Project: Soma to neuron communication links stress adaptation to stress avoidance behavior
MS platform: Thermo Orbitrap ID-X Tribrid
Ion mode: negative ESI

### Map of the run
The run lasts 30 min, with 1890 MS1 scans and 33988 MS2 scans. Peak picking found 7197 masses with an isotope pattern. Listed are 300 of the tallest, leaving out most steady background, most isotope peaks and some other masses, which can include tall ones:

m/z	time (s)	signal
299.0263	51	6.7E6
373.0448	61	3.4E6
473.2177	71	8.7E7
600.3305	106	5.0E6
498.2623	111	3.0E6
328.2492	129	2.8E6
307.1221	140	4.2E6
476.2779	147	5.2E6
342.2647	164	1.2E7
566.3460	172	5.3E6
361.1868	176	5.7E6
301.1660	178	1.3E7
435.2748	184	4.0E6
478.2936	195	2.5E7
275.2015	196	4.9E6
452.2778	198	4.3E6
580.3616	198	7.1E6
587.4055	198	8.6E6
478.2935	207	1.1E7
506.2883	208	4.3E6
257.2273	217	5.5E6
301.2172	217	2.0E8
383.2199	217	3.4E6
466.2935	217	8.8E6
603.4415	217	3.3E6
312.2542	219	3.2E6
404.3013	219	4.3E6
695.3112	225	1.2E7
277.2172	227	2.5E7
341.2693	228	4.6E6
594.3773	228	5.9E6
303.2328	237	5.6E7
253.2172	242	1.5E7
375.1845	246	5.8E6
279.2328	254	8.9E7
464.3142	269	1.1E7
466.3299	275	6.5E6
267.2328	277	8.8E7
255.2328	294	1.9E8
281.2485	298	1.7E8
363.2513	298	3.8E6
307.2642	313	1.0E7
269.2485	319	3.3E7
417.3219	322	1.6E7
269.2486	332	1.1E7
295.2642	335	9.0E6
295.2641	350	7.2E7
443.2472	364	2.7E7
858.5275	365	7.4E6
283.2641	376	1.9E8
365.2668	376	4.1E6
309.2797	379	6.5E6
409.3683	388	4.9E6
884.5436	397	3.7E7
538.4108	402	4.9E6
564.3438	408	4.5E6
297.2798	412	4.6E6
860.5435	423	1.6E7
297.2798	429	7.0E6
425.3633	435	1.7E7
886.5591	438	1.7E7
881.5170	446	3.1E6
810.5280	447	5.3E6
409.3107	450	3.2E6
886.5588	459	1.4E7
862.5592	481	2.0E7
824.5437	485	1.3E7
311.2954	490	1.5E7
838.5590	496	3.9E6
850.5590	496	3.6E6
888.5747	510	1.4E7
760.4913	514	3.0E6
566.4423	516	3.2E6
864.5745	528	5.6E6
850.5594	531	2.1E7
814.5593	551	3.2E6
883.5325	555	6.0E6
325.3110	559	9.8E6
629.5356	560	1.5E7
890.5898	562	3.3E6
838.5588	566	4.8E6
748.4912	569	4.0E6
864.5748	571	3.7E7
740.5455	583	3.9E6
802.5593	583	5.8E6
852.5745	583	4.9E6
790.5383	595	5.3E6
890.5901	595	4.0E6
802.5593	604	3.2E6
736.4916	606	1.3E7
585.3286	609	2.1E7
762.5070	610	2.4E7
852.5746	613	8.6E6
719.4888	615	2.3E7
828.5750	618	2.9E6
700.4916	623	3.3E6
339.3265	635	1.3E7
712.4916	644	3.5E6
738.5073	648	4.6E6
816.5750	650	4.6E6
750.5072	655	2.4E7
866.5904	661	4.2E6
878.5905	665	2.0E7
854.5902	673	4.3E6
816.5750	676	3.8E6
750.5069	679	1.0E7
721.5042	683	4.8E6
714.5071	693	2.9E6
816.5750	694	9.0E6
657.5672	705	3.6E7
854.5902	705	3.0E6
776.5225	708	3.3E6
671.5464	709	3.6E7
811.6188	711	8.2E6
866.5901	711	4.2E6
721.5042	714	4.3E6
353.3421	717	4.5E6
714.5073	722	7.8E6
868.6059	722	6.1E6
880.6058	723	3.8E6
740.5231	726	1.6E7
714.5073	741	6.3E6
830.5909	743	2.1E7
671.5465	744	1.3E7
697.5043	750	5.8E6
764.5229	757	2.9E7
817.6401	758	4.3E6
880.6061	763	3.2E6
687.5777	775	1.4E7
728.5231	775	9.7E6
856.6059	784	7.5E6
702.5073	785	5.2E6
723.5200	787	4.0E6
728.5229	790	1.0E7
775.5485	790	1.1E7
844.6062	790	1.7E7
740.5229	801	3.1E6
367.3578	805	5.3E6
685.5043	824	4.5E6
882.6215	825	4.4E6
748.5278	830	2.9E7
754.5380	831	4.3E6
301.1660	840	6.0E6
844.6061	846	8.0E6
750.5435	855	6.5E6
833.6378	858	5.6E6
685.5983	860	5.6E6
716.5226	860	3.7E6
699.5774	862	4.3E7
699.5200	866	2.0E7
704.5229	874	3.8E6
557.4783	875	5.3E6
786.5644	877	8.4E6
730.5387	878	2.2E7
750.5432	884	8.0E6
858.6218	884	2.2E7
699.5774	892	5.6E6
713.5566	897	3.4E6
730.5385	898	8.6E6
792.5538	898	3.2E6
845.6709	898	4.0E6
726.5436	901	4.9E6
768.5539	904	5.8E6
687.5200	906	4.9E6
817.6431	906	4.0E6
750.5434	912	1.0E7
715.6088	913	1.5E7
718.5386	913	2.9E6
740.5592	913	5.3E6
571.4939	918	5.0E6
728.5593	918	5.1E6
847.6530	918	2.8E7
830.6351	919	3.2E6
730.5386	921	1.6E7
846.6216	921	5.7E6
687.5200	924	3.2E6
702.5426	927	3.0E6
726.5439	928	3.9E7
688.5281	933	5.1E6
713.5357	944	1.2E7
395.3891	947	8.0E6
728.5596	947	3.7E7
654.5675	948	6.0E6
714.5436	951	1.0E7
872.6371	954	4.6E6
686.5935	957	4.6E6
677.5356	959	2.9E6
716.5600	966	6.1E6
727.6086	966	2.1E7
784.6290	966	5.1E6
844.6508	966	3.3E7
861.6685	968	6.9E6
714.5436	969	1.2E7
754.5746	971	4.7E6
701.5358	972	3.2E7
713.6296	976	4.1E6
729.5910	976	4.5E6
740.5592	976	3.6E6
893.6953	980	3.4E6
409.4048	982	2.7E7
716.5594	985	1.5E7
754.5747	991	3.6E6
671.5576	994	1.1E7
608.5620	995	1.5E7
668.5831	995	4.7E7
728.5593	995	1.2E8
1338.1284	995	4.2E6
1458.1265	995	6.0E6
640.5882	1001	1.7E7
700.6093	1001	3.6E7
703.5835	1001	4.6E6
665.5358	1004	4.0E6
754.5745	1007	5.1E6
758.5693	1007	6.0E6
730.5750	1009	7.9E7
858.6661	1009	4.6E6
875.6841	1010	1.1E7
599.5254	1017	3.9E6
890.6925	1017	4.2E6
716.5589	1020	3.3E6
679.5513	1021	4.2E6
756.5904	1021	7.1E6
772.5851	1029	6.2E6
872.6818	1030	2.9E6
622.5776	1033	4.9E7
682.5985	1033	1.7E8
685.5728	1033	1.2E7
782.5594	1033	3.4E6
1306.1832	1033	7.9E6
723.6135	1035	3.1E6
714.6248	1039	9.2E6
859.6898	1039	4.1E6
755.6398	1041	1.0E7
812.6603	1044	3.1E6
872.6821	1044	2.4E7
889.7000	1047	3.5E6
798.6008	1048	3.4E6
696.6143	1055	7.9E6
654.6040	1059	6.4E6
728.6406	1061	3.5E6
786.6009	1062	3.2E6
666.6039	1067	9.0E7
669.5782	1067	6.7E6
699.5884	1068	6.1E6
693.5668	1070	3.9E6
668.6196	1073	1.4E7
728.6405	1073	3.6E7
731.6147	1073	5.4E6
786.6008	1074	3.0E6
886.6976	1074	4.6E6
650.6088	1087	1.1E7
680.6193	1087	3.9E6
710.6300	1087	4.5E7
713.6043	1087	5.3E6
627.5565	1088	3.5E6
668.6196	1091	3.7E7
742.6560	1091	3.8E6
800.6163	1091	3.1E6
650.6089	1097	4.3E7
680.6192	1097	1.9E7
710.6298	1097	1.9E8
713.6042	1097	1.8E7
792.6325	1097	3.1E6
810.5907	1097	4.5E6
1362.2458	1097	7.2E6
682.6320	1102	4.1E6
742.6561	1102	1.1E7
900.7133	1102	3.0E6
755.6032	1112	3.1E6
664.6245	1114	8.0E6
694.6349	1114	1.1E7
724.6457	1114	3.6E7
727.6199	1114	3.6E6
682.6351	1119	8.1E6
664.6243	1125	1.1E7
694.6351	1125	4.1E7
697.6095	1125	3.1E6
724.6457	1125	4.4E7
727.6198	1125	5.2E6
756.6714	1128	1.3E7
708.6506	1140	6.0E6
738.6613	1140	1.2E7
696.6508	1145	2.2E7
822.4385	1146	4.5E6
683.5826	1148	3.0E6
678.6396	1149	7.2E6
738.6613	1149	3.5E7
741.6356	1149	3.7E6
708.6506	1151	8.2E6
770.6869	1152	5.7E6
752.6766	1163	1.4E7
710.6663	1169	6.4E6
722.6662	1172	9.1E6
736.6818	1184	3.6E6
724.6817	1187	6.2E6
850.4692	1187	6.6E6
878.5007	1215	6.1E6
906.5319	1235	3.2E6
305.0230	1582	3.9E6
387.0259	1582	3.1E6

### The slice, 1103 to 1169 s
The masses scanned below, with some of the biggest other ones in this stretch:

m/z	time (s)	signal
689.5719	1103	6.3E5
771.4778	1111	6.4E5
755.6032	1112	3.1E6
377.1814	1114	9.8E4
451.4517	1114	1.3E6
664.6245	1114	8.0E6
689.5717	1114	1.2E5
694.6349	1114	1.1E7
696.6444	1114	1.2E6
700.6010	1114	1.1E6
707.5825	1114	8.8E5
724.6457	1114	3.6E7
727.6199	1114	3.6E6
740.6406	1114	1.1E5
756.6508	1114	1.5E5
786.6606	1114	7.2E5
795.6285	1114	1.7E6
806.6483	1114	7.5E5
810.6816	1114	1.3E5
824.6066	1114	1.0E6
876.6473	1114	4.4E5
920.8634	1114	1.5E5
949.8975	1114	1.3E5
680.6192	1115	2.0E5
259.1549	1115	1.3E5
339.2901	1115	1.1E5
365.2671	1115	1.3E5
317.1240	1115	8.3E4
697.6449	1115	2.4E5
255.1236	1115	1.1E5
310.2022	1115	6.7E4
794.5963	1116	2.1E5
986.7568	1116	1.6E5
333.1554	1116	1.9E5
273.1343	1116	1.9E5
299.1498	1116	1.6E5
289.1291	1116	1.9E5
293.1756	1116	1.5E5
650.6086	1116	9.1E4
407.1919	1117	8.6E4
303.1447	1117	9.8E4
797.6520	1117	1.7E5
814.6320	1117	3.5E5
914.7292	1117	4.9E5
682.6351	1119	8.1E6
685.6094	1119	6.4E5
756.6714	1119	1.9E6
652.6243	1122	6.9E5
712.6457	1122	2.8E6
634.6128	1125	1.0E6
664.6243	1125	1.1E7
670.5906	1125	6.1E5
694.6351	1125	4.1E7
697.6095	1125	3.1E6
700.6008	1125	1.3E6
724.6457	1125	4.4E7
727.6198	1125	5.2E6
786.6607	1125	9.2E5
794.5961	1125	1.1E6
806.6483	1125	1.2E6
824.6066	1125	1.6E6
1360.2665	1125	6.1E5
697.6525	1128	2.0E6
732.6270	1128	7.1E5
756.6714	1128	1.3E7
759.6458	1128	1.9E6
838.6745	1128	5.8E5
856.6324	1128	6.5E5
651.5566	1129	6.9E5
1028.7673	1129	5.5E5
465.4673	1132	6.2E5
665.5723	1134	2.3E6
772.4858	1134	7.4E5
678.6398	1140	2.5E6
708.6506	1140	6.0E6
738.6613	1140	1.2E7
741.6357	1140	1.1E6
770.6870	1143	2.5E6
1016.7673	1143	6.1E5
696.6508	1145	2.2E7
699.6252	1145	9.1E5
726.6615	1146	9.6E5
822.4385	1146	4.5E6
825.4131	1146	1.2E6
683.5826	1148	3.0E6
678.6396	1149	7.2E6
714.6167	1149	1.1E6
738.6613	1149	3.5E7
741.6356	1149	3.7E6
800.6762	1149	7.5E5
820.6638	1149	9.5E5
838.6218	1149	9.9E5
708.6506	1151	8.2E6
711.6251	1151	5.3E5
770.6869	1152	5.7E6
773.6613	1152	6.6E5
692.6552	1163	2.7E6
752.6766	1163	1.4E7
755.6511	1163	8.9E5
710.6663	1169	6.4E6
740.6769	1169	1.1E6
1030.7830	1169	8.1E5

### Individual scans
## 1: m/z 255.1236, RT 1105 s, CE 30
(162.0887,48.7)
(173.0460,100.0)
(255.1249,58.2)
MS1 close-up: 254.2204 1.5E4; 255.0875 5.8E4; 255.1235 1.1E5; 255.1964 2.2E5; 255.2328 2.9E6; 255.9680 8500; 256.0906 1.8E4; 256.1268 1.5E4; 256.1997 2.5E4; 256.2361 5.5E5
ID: Tentative composition C13H19O5-. A better scan would help confirm this. The spectrum may be mixed.
Peaks: 173.0460: C7H9O5- (loss of C6H10); 255.1249: C13H19O5- (precursor)

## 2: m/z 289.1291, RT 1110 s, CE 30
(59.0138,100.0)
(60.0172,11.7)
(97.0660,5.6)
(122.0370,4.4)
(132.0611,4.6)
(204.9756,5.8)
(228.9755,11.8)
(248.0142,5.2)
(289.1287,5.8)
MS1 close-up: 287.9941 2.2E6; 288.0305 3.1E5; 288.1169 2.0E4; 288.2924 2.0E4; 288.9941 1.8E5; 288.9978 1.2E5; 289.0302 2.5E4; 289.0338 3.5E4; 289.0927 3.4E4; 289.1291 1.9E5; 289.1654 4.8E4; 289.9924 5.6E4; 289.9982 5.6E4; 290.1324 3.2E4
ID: Tentative composition C13H21O7-. A better scan would help confirm this. The spectrum may be mixed.
Peaks: 59.0138: C2H3O2-; 97.0660: C6H9O- (loss of C7H12O6); 289.1287: C13H21O7- (precursor)

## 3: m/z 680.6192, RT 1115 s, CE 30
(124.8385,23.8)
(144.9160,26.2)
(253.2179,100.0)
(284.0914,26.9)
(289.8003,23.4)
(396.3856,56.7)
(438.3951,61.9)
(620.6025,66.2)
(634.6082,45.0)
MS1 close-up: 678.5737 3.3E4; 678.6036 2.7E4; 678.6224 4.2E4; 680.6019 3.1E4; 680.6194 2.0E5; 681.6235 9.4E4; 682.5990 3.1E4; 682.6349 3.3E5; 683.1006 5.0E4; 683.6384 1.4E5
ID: Tentative composition C42H82NO5-.
Peaks: 253.2179: C16H29O2-; 396.3856: C25H50NO2-; 438.3951: C27H52NO3-

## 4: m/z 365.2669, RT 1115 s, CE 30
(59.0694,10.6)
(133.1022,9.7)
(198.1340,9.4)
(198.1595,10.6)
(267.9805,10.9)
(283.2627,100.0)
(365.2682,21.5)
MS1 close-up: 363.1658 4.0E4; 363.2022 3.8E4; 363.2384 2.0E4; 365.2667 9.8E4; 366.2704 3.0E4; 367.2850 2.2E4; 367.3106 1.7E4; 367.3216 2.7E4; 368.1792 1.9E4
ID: Tentative composition C20H38NaO4-. This ion alone may not settle the call.

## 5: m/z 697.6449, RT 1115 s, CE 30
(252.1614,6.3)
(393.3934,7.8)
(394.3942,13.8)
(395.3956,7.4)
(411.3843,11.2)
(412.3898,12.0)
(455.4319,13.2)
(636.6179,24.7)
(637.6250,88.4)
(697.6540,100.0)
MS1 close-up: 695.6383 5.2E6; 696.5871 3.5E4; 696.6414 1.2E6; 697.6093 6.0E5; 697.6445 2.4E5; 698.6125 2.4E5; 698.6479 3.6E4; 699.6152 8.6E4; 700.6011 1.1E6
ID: Mass differences fit C2H4O2 to 637.6250. Candidate ion formulas, none certain: C42H85N2O5- 0.47. The spectrum may be mixed.

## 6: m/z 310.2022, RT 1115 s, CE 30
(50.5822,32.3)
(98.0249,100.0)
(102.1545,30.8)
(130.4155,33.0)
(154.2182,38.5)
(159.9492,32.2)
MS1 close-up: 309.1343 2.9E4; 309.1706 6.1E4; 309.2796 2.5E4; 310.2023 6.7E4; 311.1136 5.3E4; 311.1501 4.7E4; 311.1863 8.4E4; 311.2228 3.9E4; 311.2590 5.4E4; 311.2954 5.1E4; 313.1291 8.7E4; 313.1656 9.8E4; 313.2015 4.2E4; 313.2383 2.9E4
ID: Tentative composition C17H28NO4-. A better scan would help confirm this. Much of the strong signal is not assigned to this ion.

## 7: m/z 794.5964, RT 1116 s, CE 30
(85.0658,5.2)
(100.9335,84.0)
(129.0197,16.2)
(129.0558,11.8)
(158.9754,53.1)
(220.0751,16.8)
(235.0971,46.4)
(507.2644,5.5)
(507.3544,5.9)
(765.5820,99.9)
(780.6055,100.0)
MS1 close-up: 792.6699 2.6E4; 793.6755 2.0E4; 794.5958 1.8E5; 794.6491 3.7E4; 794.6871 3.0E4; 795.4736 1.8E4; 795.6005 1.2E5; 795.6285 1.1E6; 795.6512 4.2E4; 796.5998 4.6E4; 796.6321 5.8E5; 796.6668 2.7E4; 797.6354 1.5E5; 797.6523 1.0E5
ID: No annotation.

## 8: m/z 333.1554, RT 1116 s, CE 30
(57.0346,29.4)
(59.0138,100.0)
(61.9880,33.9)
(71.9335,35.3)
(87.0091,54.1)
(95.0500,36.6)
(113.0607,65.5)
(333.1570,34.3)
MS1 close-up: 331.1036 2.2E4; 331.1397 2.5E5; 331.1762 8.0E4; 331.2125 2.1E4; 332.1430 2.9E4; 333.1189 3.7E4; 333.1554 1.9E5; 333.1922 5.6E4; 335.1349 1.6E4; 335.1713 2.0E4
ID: Composition C15H25O8-; not identified further.
Peaks: 57.0346: C3H5O-; 59.0138: C2H3O2-; 87.0091: C3H3O3-; 95.0500: C6H7O-; 113.0607: C6H9O2-; 333.1570: C15H25O8- (precursor)

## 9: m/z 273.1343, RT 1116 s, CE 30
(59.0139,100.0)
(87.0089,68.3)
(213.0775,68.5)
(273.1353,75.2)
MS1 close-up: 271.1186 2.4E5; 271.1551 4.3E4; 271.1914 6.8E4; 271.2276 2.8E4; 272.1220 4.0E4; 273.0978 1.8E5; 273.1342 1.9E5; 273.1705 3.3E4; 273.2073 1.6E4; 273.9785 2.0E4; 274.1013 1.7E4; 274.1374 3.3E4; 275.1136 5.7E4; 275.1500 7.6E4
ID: Composition C13H21O6-; not identified further.
Peaks: 59.0139: C2H3O2-; 87.0089: C3H3O3- (loss of C10H18O3); 213.0775: C10H13O5- (loss of C3H8O); 273.1353: C13H21O6- (precursor)

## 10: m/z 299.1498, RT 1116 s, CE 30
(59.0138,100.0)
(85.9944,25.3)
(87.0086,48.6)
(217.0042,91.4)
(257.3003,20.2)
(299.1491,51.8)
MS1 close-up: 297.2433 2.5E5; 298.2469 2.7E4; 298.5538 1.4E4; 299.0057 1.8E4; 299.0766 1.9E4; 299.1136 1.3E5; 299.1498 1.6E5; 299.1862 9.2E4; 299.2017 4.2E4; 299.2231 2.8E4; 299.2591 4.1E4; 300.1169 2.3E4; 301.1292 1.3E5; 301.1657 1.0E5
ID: Composition C15H23O6-; not identified further. This ion alone may not settle the call.
Peaks: 59.0138: C2H3O2-; 87.0086: C3H3O3-; 299.1491: C15H23O6- (precursor)

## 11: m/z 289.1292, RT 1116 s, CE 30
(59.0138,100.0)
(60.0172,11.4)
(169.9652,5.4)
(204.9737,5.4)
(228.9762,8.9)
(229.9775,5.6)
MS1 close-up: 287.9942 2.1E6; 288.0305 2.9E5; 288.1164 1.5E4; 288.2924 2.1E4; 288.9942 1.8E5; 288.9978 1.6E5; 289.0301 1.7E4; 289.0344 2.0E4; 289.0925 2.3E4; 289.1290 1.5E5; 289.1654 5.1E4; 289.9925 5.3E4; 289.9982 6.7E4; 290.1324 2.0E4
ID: Tentative composition C13H21O7-. A better scan would help confirm this. The spectrum may be mixed.
Peaks: 59.0138: C2H3O2-

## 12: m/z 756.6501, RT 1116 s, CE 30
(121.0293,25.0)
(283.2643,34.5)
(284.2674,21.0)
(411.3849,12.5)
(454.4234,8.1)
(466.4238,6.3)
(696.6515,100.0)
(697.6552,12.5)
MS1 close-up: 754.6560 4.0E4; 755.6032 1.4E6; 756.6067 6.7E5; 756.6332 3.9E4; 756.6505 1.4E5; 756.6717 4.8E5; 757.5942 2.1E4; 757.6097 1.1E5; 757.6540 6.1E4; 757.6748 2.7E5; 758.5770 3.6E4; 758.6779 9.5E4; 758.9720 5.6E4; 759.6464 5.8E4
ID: Candidate ion formulas, none certain: C48H86NO5- 0.89. Assuming C48H86NO5-: peaks explained: 411.3849 C26H51O3-, 283.2643 C18H35O2-, 121.0293 C7H5O2-. The spectrum may be mixed.

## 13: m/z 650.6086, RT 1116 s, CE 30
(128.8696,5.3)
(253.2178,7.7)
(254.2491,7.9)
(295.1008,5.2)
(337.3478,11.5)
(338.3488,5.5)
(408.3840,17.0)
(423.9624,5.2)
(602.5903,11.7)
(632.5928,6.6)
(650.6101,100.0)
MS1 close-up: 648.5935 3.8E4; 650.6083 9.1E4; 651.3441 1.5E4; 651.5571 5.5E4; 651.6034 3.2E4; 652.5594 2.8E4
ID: A weak lead: Cer 41:1;O3, C41H81NO4, [M-H]-.
Peaks: 253.2178: C16H29O2-; 254.2491: C16H32NO-; 337.3478: C23H45O-; 408.3840: C26H50NO2-; 650.6101: C41H80NO4- (precursor)

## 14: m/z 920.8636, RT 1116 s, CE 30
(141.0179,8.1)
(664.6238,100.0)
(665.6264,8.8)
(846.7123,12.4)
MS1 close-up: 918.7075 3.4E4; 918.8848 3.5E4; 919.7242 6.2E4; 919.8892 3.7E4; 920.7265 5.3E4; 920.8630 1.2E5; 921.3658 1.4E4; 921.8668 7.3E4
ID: Tentative composition C58H114NO6-.
Peaks: 664.6238: C42H82NO4-

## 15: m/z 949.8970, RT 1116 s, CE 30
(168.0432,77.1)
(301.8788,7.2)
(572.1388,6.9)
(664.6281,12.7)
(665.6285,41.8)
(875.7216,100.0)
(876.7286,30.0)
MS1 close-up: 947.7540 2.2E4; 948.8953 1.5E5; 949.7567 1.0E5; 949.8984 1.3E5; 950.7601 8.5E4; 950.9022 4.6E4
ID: Tentative composition C60H118NO6-. What was isolated is the M+1 isotope of that ion.

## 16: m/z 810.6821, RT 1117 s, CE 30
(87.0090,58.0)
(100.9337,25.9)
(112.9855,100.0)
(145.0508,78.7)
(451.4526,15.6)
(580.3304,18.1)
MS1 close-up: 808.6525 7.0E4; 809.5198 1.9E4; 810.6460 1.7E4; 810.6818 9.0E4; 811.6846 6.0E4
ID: No annotation.

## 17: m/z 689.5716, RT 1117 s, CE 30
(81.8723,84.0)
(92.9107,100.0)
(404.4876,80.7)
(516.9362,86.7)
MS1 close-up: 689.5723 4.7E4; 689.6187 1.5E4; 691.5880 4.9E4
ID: Reads as inorganic or metal-containing ion.

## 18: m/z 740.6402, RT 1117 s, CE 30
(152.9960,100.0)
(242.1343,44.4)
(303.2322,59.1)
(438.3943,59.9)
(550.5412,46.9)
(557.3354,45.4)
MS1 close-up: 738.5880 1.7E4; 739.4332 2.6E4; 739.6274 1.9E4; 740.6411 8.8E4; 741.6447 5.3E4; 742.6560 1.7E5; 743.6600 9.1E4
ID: Tentative composition C44H86NO7-. This ion alone may not settle the call. Much of the strong signal is not assigned to this ion.

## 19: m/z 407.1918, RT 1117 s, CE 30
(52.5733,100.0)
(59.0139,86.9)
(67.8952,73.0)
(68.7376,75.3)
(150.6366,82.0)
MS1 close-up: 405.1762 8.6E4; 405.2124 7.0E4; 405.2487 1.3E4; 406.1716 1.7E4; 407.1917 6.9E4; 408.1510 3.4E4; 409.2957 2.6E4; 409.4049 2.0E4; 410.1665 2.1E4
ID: Tentative composition C18H31O10-. A better scan would help confirm this. Much of the strong signal is not assigned to this ion.

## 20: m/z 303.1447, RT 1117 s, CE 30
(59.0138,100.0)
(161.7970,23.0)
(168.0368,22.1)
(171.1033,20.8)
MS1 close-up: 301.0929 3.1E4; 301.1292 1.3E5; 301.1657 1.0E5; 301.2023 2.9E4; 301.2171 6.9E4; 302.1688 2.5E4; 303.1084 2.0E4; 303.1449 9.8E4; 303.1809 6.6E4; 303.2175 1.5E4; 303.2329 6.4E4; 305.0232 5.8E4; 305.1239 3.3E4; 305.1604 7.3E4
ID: Tentative composition C14H23O7-. The spectrum may be mixed.
Peaks: 59.0138: C2H3O2-; 171.1033: C9H15O3- (loss of C5H8O4)

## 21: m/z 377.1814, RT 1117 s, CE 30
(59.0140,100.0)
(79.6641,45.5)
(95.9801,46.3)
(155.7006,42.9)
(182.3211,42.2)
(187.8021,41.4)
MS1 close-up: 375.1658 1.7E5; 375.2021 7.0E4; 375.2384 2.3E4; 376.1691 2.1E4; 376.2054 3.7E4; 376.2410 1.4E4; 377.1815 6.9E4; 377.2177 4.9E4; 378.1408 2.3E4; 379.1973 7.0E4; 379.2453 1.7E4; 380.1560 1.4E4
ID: Tentative composition C17H29O9-. A better scan would help confirm this. Much of the strong signal is not assigned to this ion.

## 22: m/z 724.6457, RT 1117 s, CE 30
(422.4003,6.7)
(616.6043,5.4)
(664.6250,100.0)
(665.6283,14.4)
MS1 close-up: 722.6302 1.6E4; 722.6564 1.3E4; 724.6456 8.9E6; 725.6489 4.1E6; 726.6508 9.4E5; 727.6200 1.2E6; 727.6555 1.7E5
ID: Composition C44H86NO6-; not identified further. Likely class: Sphingolipids.
Peaks: 422.4003: C27H52NO2-; 616.6043: C41H78NO2- (loss of C3H8O4); 664.6250: C42H82NO4- (loss of C2H4O2)

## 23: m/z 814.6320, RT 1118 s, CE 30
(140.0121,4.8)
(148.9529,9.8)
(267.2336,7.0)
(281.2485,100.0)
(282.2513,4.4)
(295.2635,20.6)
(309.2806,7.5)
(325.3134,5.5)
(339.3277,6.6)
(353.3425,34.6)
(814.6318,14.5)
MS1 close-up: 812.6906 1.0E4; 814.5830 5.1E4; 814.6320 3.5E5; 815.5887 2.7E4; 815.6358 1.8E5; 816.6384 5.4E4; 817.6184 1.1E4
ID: Level 3: PE 18:1_23:0 | C46H90NO8P | [M-H]-.
Peaks: 140.0121: C2H7NO4P-; 267.2336: C17H31O2-; 281.2485: C18H33O2-; 295.2635: C19H35O2-; 309.2806: C20H37O2-; 339.3277: C22H43O2-; 353.3425: C23H45O2-; 814.6318: C46H89NO8P- (precursor)

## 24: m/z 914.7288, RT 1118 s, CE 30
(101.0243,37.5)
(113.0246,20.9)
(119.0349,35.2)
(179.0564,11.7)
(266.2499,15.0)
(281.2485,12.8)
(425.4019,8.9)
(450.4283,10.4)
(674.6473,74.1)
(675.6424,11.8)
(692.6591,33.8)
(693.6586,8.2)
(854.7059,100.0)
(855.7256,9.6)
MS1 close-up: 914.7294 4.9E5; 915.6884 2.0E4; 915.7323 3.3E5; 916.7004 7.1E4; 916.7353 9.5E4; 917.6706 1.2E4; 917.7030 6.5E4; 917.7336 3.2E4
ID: Composition C52H100NO11-; not identified further. Likely class: Sphingolipids.
Peaks: 101.0243: C4H5O3-; 113.0246: C5H5O3-; 119.0349: C4H7O4-; 179.0564: C6H11O6-; 281.2485: C18H33O2-; 674.6473: C44H84NO3-

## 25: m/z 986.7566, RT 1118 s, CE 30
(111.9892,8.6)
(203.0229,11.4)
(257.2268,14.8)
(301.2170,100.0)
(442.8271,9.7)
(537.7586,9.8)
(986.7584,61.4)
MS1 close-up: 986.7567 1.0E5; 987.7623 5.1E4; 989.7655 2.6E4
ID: Tentative composition C59H105NO8P-.
Ranked candidates for C59H106NO8P [M-H]-: CCC=CCC=CCC=CCC=CCC=CCCCC(=O)OC(COC=CCCCCCCCCCCCCCCCCCC)COP(=O)(O)OCCNC(=O)CCCCCCCCCCCCC (0.11); CCC=CCC=CCC=CCC=CCC=CCCCC(=O)OC(COC=CCCCCCCCCCCCCCCCCCCCC)COP(=O)(O)OCCNC(=O)CCCCCCCCCCC (0.05); CCC=CCC=CCC=CCC=CCC=CCCCC(=O)OC(COC=CCCCCCCCCCCCCCCCCCCCCCCCCCC)COP(=O)(O)OCCNC(=O)CCCCC (0.05); CCC=CCC=CCC=CCC=CCC=CCCCC(=O)OC(COC=CCCCCCCCCCCCCCCCCCCCCCCCC)COP(=O)(O)OCCNC(=O)CCCCCCC (0.04); CCC=CCC=CCC=CCC=CCC=CCCCC(=O)OC(COC=CCCCCCCCCCCCCCCCC)COP(=O)(O)OCCNC(=O)CCCCCCCCCCCCCCC (0.04); not listed (0.71)
Peaks: 257.2268: C19H29-; 301.2170: C20H29O2-; 986.7584: C59H105NO8P- (precursor)

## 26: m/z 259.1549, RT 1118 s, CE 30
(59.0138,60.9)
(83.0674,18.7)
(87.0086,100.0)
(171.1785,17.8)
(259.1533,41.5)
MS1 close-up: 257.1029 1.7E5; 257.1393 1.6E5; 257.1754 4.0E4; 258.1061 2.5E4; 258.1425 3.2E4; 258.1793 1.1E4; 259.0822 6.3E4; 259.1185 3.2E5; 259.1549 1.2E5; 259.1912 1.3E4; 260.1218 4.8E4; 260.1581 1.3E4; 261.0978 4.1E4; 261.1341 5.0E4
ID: Composition C13H23O5-; not identified further.
Peaks: 59.0138: C2H3O2-; 87.0086: C3H3O3- (loss of C10H20O2); 259.1533: C13H23O5- (precursor)

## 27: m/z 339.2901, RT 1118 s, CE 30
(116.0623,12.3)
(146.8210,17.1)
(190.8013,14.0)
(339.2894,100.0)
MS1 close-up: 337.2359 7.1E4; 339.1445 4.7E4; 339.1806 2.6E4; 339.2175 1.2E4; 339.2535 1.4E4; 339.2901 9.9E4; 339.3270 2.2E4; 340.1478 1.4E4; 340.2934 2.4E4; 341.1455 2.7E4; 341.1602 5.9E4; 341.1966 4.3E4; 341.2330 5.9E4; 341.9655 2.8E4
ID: Tentative composition C21H39O3-. A better scan would help confirm this. The spectrum may be mixed.

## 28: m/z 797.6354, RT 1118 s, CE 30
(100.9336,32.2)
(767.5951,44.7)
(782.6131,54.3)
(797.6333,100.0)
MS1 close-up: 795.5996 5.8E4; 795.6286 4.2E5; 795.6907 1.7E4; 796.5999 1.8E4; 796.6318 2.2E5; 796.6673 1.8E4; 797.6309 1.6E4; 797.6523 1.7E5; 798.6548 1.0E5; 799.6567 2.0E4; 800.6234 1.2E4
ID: Tentative composition C54H83O4-. What was isolated is the M+2 isotope of that ion. The spectrum may be mixed.

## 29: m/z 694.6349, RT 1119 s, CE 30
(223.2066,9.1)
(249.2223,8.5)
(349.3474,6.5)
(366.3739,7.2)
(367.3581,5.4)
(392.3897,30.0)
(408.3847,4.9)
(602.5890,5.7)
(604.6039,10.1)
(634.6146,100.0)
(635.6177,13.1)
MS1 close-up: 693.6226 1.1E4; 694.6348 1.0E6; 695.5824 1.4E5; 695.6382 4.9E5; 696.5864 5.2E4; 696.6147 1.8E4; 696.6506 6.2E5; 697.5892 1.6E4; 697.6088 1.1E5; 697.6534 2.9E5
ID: [M+CH3COO]- of C41H81NO3. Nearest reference: Cer 41:1;O2; the fit is partial. Only the total of carbons and double bonds is known. Class: ceramide.
Peaks: 223.2066: C15H27O-; 249.2223: C17H29O-; 366.3739: C24H48NO-; 367.3581: C24H47O2-; 392.3897: C26H50NO-; 604.6039: C40H78NO2- (loss of C3H6O3); 634.6146: C41H80NO3- (loss of C2H4O2)

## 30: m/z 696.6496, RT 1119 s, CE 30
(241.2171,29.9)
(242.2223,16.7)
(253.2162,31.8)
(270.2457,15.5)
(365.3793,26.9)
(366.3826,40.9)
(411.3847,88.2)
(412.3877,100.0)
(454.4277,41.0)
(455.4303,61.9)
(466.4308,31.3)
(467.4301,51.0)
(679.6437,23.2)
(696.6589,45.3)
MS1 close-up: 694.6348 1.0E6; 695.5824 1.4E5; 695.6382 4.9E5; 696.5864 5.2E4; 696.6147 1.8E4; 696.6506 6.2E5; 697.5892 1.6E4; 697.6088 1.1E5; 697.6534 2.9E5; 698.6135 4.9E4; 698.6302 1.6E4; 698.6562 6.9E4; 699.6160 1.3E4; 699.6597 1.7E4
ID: Composition C43H86NO5-; not identified further.

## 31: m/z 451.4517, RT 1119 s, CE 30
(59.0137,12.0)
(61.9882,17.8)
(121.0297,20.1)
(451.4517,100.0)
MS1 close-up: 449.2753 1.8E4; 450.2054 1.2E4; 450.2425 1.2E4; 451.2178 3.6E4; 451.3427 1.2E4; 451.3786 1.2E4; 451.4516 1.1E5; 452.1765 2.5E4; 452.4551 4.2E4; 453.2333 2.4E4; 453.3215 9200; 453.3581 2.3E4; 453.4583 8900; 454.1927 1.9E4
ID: Composition C30H59O2-; not identified further.

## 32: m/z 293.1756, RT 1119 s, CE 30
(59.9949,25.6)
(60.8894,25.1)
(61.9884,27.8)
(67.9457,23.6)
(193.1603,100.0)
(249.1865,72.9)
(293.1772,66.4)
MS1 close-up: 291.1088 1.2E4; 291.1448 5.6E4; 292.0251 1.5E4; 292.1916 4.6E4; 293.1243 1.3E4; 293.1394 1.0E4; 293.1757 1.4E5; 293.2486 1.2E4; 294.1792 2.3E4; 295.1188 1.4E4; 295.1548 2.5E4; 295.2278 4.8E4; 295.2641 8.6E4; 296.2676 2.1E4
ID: Composition C17H25O4-; not identified further. A better scan would help confirm this.
Peaks: 193.1603: C13H21O- (loss of C4H4O3); 249.1865: C16H25O2- (loss of CO2); 293.1772: C17H25O4- (precursor)

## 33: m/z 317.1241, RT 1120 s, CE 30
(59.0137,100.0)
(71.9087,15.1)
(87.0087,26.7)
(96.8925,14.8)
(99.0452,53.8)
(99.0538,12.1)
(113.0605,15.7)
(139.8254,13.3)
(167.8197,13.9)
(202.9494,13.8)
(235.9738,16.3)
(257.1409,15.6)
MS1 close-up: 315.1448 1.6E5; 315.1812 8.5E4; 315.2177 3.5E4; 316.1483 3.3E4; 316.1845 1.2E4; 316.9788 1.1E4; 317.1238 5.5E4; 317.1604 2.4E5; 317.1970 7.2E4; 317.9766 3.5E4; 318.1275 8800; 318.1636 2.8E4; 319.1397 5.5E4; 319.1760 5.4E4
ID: Composition C14H21O8-; not identified further. A better scan would help confirm this. The spectrum may be mixed.
Peaks: 59.0137: C2H3O2-; 87.0087: C3H3O3-; 99.0452: C5H7O2-; 113.0605: C6H9O2-

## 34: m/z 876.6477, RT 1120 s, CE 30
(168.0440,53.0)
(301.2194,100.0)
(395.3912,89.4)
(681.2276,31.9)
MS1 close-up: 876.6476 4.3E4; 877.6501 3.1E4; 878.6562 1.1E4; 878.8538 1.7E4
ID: Tentative composition C51H91NO8P-.

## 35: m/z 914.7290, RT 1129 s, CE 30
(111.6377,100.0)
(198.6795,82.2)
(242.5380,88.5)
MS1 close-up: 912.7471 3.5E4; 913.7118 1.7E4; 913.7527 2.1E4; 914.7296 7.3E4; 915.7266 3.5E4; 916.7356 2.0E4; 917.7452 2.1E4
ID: Composition C52H100NO11-; not identified further. A better scan would help confirm this. Much of the strong signal is not assigned to this ion.

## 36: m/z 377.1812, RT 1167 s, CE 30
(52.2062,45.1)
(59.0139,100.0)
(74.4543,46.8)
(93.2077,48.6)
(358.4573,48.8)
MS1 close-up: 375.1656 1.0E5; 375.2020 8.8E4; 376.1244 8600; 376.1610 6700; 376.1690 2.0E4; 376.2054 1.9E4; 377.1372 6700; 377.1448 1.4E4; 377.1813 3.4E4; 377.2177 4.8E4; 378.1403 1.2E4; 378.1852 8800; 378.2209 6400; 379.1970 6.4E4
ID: Tentative composition C17H29O9-. A better scan would help confirm this. Much of the strong signal is not assigned to this ion. The spectrum may be mixed.

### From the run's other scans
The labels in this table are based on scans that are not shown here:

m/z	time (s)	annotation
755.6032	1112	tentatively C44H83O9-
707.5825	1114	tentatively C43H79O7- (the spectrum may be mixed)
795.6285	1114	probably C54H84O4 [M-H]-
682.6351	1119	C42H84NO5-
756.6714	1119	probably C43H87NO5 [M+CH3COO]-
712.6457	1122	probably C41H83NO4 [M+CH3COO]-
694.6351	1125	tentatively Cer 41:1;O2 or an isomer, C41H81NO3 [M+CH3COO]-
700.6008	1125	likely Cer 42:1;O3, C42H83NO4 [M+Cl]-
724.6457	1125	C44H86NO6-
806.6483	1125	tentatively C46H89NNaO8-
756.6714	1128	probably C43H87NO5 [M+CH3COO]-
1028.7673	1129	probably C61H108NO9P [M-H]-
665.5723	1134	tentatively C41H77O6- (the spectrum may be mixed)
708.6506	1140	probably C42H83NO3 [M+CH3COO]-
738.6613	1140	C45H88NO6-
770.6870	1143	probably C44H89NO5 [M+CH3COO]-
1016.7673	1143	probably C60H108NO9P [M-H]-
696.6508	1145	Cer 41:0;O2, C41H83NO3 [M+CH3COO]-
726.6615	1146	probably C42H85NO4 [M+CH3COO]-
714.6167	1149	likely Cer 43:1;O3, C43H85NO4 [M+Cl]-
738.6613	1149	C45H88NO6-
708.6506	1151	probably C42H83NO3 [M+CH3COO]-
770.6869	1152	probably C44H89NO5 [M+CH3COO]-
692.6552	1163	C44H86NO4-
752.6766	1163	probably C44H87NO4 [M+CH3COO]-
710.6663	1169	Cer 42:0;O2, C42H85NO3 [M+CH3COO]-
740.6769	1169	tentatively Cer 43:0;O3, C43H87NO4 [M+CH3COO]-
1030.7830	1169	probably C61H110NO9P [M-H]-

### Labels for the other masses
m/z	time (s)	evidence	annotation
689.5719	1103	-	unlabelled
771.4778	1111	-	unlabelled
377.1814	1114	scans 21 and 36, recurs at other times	tentatively C17H29O9- (the spectrum may be mixed) (perhaps background, or a peak's tail)
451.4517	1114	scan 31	probably C30H59O2-
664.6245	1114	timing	probably [M-H]- of the molecule that gives 724.6457 (C42H83NO4)
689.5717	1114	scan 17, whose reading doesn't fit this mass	unlabelled
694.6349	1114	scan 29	tentatively Cer 41:1;O2 or an isomer, C41H81NO3 [M+CH3COO]-
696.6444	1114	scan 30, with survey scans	probably an isotope peak of 694.6349, and not the ion that its scan alone suggests
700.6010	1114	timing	probably [M+Cl]- of the molecule that gives 724.6457 (C42H83NO4)
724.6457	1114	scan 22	C44H86NO6-, which with 664.6245, 700.6010 and 727.6199 fits [M+CH3COO]- of C42H83NO4
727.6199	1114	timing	probably [M+NO3]- of the molecule that gives 724.6457 (C42H83NO4)
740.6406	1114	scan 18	tentatively C44H86NO7- (the spectrum may be mixed)
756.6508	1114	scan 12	unlabelled
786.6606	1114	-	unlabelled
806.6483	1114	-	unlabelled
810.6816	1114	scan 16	unlabelled
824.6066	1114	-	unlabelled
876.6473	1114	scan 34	tentatively C51H91NO8P-
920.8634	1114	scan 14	tentatively C58H114NO6-
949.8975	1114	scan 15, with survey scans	probably an isotope peak of 948.8950
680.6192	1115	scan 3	tentatively C42H82NO5-
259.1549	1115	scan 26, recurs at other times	C13H23O5- (perhaps background, or a peak's tail)
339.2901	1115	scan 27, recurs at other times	tentatively C21H39O3- (the spectrum may be mixed) (perhaps background, or a peak's tail)
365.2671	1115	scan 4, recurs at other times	tentatively C20H38NaO4- (perhaps background, or a peak's tail)
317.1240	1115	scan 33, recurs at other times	probably C14H21O8- (the spectrum may be mixed) (perhaps background, or a peak's tail)
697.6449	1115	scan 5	unlabelled
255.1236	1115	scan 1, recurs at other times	tentatively C13H19O5- (the spectrum may be mixed) (perhaps background, or a peak's tail)
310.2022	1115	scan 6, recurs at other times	tentatively C17H28NO4- (the spectrum may be mixed) (perhaps background, or a peak's tail)
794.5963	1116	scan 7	unlabelled
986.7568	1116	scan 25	tentatively C59H105NO8P-
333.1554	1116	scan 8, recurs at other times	C15H25O8- (perhaps background, or a peak's tail)
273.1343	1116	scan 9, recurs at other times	C13H21O6- (perhaps background, or a peak's tail)
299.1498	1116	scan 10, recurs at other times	probably C15H23O6- (perhaps background, or a peak's tail)
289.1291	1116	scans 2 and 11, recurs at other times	tentatively C13H21O7- (the spectrum may be mixed) (perhaps background, or a peak's tail)
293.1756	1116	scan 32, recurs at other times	probably C17H25O4- (perhaps background, or a peak's tail)
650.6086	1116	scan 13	tentatively Cer 41:1;O3, C41H81NO4 [M-H]-
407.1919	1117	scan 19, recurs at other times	tentatively C18H31O10- (the spectrum may be mixed) (perhaps background, or a peak's tail)
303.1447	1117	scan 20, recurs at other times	tentatively C14H23O7- (the spectrum may be mixed) (perhaps background, or a peak's tail)
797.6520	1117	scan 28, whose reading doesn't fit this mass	unlabelled
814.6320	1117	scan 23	PE 18:1_23:0, C46H90NO8P [M-H]-
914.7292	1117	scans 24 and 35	C52H100NO11-
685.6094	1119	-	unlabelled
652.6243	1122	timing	probably [M-H]- of the molecule that gives 712.6457 (C41H83NO4)
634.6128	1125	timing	probably [M-H]- of the molecule that gives 694.6351 (tentatively Cer 41:1;O2 or an isomer)
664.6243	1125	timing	probably [M-H]- of the molecule that gives 700.6008 (likely Cer 42:1;O3)
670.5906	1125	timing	probably [M+Cl]- of the molecule that gives 694.6351 (tentatively Cer 41:1;O2 or an isomer)
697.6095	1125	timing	probably [M+NO3]- of the molecule that gives 694.6351 (tentatively Cer 41:1;O2 or an isomer)
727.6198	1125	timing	probably [M+NO3]- of the molecule that gives 700.6008 (likely Cer 42:1;O3)
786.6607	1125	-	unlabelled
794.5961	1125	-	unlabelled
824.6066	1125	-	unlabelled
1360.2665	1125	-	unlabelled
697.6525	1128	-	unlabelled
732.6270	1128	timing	probably [M+Cl]- of the molecule that gives 756.6714 (C43H87NO5)
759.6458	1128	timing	probably [M+NO3]- of the molecule that gives 756.6714 (C43H87NO5)
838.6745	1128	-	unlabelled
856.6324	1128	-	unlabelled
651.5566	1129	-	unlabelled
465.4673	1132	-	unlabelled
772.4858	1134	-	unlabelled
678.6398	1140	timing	probably [M-H]- of the molecule that gives 738.6613 (C43H85NO4)
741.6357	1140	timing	probably [M+NO3]- of the molecule that gives 738.6613 (C43H85NO4)
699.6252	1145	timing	probably [M+NO3]- of the molecule that gives 696.6508 (Cer 41:0;O2)
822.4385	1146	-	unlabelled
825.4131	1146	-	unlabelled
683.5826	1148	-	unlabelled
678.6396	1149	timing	probably [M-H]- of the molecule that gives 714.6167 (likely Cer 43:1;O3)
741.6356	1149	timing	probably [M+NO3]- of the molecule that gives 714.6167 (likely Cer 43:1;O3)
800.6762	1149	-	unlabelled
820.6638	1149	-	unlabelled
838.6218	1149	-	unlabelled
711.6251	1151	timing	probably [M+NO3]- of the molecule that gives 708.6506 (C42H83NO3)
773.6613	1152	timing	probably [M+NO3]- of the molecule that gives 770.6869 (C44H89NO5)
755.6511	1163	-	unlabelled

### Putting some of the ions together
- At 1114 s, 4 masses probably come from one molecule, C42H83NO4: 724.6457 [M+CH3COO]-, 664.6245 [M-H]-, 700.6010 [M+Cl]- and 727.6199 [M+NO3]-.
- At 1122 s, 2 masses probably come from one molecule, C41H83NO4: 712.6457 [M+CH3COO]- and 652.6243 [M-H]-.
- At 1125 s, 3 masses probably come from one molecule, likely Cer 42:1;O3 (C42H83NO4): 700.6008 [M+Cl]-, 664.6243 [M-H]- and 727.6198 [M+NO3]-.
- At 1125 s, 4 masses probably come from one molecule, tentatively Cer 41:1;O2 or an isomer (C41H81NO3): 694.6351 [M+CH3COO]-, 634.6128 [M-H]-, 670.5906 [M+Cl]- and 697.6095 [M+NO3]-.
- At 1128 s, 3 masses probably come from one molecule, C43H87NO5: 756.6714 [M+CH3COO]-, 732.6270 [M+Cl]- and 759.6458 [M+NO3]-.
- At 1140 s, 3 masses probably come from one molecule, C43H85NO4: 738.6613 [M+CH3COO]-, 678.6398 [M-H]- and 741.6357 [M+NO3]-.
- At 1145 s, 2 masses probably come from one molecule, Cer 41:0;O2 (C41H83NO3): 696.6508 [M+CH3COO]- and 699.6252 [M+NO3]-.
- At 1149 s, 3 masses probably come from one molecule, likely Cer 43:1;O3 (C43H85NO4): 714.6167 [M+Cl]-, 678.6396 [M-H]- and 741.6356 [M+NO3]-.
- At 1151 s, 2 masses probably come from one molecule, C42H83NO3: 708.6506 [M+CH3COO]- and 711.6251 [M+NO3]-.
- At 1152 s, 2 masses probably come from one molecule, C44H89NO5: 770.6869 [M+CH3COO]- and 773.6613 [M+NO3]-.